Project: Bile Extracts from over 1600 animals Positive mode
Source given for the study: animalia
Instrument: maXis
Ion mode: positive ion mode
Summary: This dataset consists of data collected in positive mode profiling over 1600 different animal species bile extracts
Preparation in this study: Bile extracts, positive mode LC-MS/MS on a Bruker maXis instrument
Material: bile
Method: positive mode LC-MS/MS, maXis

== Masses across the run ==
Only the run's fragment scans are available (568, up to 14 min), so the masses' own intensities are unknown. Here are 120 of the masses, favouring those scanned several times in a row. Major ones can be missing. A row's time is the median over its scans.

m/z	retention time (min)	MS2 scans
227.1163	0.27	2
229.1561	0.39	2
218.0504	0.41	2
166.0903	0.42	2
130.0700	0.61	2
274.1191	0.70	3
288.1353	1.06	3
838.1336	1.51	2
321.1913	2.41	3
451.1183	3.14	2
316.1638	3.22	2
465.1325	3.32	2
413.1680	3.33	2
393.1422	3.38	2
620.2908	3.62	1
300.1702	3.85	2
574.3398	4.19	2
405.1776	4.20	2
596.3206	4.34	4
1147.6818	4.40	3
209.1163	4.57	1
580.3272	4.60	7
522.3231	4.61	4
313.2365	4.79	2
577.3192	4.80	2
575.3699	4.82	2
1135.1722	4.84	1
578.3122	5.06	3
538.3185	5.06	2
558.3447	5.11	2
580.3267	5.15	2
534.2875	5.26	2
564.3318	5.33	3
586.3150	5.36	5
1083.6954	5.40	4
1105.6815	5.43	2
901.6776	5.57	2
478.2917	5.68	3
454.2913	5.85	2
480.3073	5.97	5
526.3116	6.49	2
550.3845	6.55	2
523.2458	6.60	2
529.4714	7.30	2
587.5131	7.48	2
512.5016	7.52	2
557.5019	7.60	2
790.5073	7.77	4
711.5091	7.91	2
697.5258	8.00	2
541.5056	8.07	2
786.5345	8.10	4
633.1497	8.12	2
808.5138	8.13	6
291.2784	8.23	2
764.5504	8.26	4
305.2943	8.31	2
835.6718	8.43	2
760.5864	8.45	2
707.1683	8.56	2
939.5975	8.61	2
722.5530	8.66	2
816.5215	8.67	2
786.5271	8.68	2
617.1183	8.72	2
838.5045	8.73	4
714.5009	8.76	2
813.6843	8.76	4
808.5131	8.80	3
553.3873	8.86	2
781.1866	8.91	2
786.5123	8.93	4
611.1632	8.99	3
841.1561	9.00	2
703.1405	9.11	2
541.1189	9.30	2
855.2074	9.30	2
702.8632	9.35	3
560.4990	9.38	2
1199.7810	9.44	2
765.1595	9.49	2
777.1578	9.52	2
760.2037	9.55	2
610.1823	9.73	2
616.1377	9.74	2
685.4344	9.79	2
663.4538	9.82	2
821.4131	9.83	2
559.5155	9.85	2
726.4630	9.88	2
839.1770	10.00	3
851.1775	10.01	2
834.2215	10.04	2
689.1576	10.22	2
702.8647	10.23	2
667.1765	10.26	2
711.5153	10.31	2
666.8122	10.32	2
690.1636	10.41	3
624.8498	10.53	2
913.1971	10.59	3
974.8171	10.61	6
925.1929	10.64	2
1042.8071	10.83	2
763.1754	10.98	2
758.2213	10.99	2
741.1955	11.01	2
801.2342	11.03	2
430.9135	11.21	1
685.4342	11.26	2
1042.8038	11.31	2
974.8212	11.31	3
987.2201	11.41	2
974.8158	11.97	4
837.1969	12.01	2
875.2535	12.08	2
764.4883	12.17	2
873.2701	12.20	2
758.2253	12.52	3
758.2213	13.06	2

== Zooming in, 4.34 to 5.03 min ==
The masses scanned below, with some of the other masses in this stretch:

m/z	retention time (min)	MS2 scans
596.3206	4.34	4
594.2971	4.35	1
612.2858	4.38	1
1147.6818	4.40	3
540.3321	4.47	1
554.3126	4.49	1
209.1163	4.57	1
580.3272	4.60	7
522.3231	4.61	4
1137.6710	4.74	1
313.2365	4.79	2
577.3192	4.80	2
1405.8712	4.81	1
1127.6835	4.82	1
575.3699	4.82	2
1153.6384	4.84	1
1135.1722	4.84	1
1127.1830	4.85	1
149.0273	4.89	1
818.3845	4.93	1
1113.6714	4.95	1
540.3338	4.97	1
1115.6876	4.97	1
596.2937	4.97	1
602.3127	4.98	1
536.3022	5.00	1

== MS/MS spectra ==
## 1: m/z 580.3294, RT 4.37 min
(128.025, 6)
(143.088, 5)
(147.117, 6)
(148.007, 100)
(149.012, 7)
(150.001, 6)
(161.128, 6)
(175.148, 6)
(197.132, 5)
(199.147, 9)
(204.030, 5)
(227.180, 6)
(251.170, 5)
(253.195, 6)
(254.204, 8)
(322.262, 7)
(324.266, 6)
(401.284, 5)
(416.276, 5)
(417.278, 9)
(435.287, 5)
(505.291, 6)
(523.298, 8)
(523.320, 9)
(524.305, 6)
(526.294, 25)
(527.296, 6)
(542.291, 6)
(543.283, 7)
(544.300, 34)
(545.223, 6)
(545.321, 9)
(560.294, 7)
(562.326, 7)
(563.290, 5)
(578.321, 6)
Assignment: Best ion formula, uncertain: C29H51NNaO7S+. Class: Steroids and steroid derivatives.
Assigned peaks: m/z 143.088 C8H15S+ | m/z 147.117 C11H15+ | m/z 148.007 C4H6NO3S+ | m/z 175.148 C13H19+ | m/z 227.180 C17H23+ | m/z 416.276 C23H39NNaO4+ | m/z 505.291 C27H46NaO5S+ (loss of C2H5NO2)

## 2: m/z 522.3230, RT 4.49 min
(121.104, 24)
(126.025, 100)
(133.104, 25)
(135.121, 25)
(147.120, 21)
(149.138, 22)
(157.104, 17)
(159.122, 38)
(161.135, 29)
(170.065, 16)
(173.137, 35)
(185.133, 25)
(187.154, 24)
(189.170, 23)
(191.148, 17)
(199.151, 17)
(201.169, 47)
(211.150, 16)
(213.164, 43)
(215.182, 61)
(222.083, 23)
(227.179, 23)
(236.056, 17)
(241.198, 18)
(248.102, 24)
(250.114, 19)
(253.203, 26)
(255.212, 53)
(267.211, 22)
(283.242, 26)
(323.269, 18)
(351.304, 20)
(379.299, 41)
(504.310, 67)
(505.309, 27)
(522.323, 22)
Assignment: Losses from the precursor: H2O to 504.310. Fragments with one fitting formula: 149.138 C5H17N4O+. No formula scored well. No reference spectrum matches.

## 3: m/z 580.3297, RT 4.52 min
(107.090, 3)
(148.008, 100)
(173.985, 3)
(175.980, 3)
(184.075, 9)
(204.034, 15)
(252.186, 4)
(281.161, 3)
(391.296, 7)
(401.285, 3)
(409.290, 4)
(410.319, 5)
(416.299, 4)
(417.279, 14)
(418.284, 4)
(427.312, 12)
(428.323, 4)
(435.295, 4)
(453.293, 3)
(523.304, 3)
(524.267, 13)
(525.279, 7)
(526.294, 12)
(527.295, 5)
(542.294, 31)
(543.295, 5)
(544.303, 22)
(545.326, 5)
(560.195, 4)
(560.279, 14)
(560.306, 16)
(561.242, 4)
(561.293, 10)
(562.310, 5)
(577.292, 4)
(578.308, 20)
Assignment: Best ion formula, uncertain: C29H51NNaO7S+.

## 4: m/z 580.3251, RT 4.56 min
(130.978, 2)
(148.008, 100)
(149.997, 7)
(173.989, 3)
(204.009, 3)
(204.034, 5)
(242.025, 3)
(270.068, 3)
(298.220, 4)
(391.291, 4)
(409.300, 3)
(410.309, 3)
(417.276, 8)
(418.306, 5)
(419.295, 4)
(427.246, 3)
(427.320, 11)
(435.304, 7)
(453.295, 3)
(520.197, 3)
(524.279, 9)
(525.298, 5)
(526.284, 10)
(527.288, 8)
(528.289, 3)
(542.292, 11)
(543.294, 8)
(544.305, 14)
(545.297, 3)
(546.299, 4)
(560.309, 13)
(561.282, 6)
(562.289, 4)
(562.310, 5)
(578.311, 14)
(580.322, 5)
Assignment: Likely formula C29H51NO7S ([M+Na]+, ion C29H51NNaO7S+). Much of the strong signal is not assigned to this ion.

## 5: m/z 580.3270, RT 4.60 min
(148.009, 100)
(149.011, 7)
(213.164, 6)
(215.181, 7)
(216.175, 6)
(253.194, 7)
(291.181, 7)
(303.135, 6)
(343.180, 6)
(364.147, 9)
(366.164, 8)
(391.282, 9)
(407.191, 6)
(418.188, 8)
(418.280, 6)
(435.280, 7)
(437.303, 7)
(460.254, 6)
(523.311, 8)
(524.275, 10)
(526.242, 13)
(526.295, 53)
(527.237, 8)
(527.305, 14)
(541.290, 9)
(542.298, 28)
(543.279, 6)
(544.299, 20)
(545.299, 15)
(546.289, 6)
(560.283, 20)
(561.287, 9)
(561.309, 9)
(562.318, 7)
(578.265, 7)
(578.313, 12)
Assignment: The ion is C29H51NNaO7S+. Much of the strong signal is not assigned to this ion.

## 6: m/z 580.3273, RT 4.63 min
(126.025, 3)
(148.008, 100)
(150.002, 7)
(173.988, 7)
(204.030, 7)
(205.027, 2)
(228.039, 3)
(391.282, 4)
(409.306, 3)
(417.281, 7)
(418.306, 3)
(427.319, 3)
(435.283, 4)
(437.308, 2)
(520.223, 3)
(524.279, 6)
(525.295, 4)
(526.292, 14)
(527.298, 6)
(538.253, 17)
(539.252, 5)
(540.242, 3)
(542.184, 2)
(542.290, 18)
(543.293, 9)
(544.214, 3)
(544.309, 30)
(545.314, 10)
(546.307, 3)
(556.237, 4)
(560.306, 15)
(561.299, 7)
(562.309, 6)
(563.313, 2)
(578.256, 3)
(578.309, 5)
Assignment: [M+Na]+ of C29H51NO7S; a weak lead is CC(CCCC(C)C1CCC2C3C(O)CC4CC(O)CCC4(C)C3CC(O)C12C)C(=O)NCCS(=O)(=O)O or something close to it. Class: Steroids and steroid derivatives.
Possible structures for C29H51NO7S [M+Na]+ (probability): CC(CCCC(C)C1CCC2C3C(O)CC4CC(O)CCC4(C)C3CC(O)C12C)C(=O)NCCS(=O)(=O)O: 0.10 | CC(CCCC(C)C1CCC2C3C(O)CC4CC(O)CC(O)C4(C)C3CCC12C)C(=O)NCCS(=O)(=O)O: 0.05 | not listed: 0.85
Assigned peaks: m/z 148.008 C4H6NO3S+

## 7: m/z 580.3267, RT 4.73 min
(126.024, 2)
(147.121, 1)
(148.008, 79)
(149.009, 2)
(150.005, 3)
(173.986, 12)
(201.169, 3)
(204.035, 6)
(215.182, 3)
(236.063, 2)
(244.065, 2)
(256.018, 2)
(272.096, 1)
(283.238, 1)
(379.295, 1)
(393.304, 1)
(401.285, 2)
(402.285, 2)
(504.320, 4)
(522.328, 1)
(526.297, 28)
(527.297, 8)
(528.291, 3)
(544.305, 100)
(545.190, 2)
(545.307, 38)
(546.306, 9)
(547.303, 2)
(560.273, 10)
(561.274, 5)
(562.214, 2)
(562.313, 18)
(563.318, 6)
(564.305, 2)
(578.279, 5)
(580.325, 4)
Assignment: Likely formula C29H51NO7S ([M+Na]+, ion C29H51NNaO7S+). Class: Steroids and steroid derivatives. A better scan would help confirm this.
Possible structures for C29H51NO7S [M+Na]+ (probability): CC(CCCC(C)C1CCC2C3C(O)CC4CC(O)CCC4(C)C3CC(O)C12C)C(=O)NCCS(=O)(=O)O: 0.13 | CC(CCCC(C)C1CCC2C3C(O)CC4CC(O)CC(O)C4(C)C3CCC12C)C(=O)NCCS(=O)(=O)O: 0.04 | not listed: 0.83
Assigned peaks: m/z 173.986 C5H4NO4S+ | m/z 527.297 C26H48NaO7S+ (loss of C3H3N) | m/z 562.313 C29H49NNaO6S+ (loss of H2O) | m/z 580.325 C29H51NNaO7S+ (precursor)

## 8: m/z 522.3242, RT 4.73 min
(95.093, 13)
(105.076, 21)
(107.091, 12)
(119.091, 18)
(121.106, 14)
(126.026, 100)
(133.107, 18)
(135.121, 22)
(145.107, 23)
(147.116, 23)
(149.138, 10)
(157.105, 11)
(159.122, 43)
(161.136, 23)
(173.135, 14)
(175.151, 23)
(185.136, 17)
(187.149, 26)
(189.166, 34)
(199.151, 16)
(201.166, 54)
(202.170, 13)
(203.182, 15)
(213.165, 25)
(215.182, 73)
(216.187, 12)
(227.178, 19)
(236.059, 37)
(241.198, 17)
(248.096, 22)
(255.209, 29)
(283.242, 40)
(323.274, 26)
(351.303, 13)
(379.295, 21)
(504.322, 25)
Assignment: Likely formula C29H51NO7S ([M+H-2H2O]+, ion C29H48NO5S+). Class: Steroids and steroid derivatives.
Possible structures for C29H51NO7S [M+H-2H2O]+ (probability): CC(CCC(O)C(C)C(=O)NCCS(=O)(=O)O)C1CCC2C3C(O)CC4CC(O)CCC4(C)C3CCC12C (in silico): 0.11 | not listed: 0.89
Assigned peaks: m/z 147.116 C11H15+ | m/z 157.105 C9H17S+ | m/z 161.136 C9H21S+ | m/z 173.135 C10H21S+ | m/z 175.151 C10H23S+ | m/z 185.136 C11H21S+ | m/z 187.149 C14H19+ | m/z 189.166 C11H25S+ | m/z 199.151 C12H23S+ | m/z 201.166 C12H25S+ | m/z 203.182 C12H27S+ | m/z 215.182 C13H27S+ | m/z 227.178 C17H23+ | m/z 236.059 C8H14NO5S+ | m/z 241.198 C15H29S+ | m/z 248.096 C10H18NO4S+ | m/z 255.209 C19H27+ | m/z 283.242 C21H31+ | m/z 351.303 C26H39+

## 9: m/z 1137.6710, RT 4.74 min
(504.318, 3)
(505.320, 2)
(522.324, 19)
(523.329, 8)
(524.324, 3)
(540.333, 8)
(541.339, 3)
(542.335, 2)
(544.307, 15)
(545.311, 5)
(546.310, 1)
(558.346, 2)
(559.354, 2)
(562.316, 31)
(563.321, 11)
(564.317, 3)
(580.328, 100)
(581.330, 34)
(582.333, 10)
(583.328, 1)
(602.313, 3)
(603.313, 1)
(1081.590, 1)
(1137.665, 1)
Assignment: Best ion formula, uncertain: C58H102N2NaO14S2+. Much of the strong signal is not assigned to this ion.

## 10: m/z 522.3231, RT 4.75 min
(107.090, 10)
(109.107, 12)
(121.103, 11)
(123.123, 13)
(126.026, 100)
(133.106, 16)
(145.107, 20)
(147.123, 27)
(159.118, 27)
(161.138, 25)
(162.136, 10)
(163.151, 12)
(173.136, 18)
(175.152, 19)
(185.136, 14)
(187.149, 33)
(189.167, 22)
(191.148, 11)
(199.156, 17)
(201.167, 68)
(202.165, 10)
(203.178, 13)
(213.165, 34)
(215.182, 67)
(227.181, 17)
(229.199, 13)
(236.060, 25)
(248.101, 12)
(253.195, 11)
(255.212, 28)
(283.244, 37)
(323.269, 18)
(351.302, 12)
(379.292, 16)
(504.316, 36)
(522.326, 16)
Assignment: Best ion formula, uncertain: C29H48NO5S+. This spectrum alone may not be enough to confirm it.
Assigned peaks: m/z 121.103 C9H13+ | m/z 159.118 C12H15+ | m/z 173.136 C10H21S+ | m/z 175.152 C10H23S+ | m/z 185.136 C11H21S+ | m/z 187.149 C14H19+ | m/z 189.167 C11H25S+ | m/z 191.148 C10H23OS+ | m/z 201.167 C12H25S+ | m/z 203.178 C15H23+ | m/z 213.165 C16H21+ | m/z 215.182 C13H27S+ | m/z 229.199 C14H29S+ | m/z 236.060 C8H14NO5S+ | m/z 253.195 C19H25+ | m/z 351.302 C26H39+ | m/z 504.316 C29H46NO4S+ (loss of H2O) | m/z 522.326 C29H48NO5S+ (precursor)

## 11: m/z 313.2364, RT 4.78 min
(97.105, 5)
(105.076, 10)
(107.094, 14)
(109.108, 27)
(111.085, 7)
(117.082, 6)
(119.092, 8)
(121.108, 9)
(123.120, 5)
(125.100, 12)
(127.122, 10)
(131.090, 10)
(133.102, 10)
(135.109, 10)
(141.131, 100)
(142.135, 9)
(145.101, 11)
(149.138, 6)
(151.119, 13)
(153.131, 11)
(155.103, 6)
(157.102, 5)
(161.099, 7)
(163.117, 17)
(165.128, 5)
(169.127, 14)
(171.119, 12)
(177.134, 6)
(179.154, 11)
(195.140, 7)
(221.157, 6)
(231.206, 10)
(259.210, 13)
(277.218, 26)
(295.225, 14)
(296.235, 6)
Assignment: Best ion formula, uncertain: C18H33O4+. Much of the strong signal is not assigned to this ion.

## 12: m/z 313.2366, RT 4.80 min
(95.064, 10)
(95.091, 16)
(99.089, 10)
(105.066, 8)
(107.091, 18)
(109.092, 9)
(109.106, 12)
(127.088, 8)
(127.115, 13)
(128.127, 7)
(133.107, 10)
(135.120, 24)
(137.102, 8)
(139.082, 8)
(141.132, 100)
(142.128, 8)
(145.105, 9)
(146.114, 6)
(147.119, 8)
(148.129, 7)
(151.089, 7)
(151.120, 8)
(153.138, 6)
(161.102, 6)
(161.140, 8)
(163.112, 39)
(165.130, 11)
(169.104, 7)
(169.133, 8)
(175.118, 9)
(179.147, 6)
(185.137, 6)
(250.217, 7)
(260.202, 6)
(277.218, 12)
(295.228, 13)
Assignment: Best ion formula, uncertain: C18H33O4+. Much of the strong signal is not assigned to this ion.

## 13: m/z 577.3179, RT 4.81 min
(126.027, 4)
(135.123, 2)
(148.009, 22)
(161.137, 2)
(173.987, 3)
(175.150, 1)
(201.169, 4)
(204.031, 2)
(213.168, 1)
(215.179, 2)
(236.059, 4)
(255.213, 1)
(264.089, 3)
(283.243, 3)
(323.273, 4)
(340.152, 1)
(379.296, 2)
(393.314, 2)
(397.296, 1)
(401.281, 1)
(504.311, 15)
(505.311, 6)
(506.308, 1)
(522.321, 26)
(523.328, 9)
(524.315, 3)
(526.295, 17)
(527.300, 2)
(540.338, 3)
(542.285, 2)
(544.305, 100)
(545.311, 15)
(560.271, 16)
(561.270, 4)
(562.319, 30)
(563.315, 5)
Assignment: Best ion formula, uncertain: C33H46NaO7+. Another ion of the same compound would help confirm this. Much of the strong signal is not assigned to this ion.

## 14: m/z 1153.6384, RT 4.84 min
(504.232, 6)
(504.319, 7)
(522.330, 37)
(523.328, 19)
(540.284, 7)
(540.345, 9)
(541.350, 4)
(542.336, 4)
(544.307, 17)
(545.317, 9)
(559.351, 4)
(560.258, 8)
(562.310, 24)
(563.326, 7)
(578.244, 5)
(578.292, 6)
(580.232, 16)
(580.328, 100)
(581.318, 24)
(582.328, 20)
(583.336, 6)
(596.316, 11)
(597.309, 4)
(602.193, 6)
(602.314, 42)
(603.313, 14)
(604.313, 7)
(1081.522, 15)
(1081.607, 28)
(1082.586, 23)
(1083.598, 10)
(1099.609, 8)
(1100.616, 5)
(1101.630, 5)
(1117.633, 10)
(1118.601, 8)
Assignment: Best ion formula, uncertain: C58H102KN2O14S2+. Another ion of the same compound would help confirm this. Much of the strong signal is not assigned to this ion.

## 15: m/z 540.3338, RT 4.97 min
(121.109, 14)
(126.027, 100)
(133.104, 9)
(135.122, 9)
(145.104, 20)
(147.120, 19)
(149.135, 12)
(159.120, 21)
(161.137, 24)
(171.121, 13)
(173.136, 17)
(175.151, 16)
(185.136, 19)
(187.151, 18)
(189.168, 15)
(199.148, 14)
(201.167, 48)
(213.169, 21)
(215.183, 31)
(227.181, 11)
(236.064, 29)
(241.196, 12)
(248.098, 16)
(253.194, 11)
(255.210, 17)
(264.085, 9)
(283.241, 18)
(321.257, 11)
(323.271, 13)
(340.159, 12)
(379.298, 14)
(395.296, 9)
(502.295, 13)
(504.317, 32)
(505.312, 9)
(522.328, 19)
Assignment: The ion is C29H50NO6S+. Class: Steroids and steroid derivatives.
Assigned peaks: m/z 133.104 C7H17S+ | m/z 145.104 C8H17S+ | m/z 147.120 C8H19S+ | m/z 159.120 C9H19S+ | m/z 171.121 C10H19S+ | m/z 173.136 C10H21S+ | m/z 175.151 C10H23S+ | m/z 185.136 C11H21S+ | m/z 187.151 C11H23S+ | m/z 189.168 C11H25S+ | m/z 199.148 C15H19+ | m/z 201.167 C12H25S+ | m/z 213.169 C13H25S+ | m/z 215.183 C13H27S+ | m/z 253.194 C19H25+ | m/z 255.210 C19H27+ | m/z 283.241 C21H31+ | m/z 323.271 C24H35+ | m/z 340.159 C17H26NO4S+ | m/z 379.298 C27H39O+ | m/z 504.317 C29H46NO4S+ (loss of 2 H2O) | m/z 522.328 C29H48NO5S+ (loss of H2O)

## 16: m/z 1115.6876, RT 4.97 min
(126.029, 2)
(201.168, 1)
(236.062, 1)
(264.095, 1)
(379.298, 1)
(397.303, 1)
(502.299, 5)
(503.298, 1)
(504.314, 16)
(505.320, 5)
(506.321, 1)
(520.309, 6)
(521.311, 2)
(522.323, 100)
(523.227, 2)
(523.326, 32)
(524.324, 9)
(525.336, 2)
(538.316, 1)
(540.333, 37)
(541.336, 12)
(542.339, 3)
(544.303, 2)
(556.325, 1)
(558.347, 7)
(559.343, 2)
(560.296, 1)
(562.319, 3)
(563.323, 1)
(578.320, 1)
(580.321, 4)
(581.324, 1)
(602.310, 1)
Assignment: The ion is C58H103N2O14S2+. Another ion of the same compound would help confirm this. Much of the strong signal is not assigned to this ion.

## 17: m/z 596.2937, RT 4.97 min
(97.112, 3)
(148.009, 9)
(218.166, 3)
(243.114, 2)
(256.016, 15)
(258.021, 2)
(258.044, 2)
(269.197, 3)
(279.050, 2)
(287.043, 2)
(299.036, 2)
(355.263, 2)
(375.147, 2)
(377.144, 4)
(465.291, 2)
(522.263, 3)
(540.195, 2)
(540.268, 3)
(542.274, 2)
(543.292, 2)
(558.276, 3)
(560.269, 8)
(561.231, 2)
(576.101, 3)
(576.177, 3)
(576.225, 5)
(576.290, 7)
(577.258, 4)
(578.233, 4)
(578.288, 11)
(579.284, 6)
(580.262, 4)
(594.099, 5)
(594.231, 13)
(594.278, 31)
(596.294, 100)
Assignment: Losses from the precursor: HF to 576.290, 2 H2O to 560.269. No formula scored well. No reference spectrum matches.

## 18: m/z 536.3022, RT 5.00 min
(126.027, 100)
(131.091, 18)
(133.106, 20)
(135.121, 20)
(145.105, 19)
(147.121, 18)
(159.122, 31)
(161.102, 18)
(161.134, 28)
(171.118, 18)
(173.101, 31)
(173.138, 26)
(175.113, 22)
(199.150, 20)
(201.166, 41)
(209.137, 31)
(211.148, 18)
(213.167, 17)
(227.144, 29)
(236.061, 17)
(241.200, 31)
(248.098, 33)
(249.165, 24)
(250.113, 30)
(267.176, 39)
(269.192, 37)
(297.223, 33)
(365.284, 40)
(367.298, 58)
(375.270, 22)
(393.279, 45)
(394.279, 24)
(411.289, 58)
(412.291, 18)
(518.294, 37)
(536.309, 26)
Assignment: The ion is C29H46NO6S+. A better scan would help confirm this.
Assigned peaks: m/z 133.106 C7H17S+ | m/z 145.105 C8H17S+ | m/z 147.121 C8H19S+ | m/z 161.134 C9H21S+ | m/z 171.118 C10H19S+ | m/z 173.101 C9H17OS+ | m/z 175.113 C12H15O+ | m/z 199.150 C12H23S+ | m/z 201.166 C12H25S+ | m/z 211.148 C16H19+ | m/z 213.167 C13H25S+ | m/z 241.200 C15H29S+ | m/z 250.113 C10H20NO4S+ | m/z 367.298 C26H39O+ | m/z 394.279 C23H40NO2S+ | m/z 518.294 C29H44NO5S+ (loss of H2O) | m/z 536.309 C29H46NO6S+ (precursor)

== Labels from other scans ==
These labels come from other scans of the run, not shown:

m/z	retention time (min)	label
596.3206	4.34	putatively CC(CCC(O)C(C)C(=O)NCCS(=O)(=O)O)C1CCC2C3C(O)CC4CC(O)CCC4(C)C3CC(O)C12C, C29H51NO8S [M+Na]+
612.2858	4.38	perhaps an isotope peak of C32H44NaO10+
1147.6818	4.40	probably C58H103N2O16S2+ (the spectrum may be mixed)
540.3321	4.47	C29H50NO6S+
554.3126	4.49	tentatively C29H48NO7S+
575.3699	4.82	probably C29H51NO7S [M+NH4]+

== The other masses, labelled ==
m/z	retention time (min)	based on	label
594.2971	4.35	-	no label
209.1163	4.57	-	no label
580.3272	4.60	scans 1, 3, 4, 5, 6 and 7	tentatively CC(CCCC(C)C1CCC2C3C(O)CC4CC(O)CCC4(C)C3CC(O)C12C)C(=O)NCCS(=O)(=O)O or an isomer, C29H51NO7S [M+Na]+
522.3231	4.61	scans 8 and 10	probably C29H51NO7S [M+H-2H2O]+
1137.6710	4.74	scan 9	tentatively C58H102N2NaO14S2+ (the spectrum may be mixed)
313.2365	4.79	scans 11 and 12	tentatively C18H33O4+ (the spectrum may be mixed)
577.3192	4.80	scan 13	tentatively C33H46NaO7+ (the spectrum may be mixed)
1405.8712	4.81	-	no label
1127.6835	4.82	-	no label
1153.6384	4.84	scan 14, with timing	probably [2M+K]+ of the molecule that gives 575.3699 (C29H51NO7S)
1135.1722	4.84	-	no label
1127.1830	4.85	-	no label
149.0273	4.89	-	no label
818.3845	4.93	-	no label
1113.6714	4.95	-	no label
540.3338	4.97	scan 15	C29H50NO6S+
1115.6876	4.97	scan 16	probably C58H103N2O14S2+ (the spectrum may be mixed)
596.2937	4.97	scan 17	no label
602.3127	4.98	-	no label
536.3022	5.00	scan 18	probably C29H46NO6S+

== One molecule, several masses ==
- At 4.82 min, 2 masses probably come from one molecule, C29H51NO7S: 575.3699 [M+NH4]+ and 1153.6384 [2M+K]+.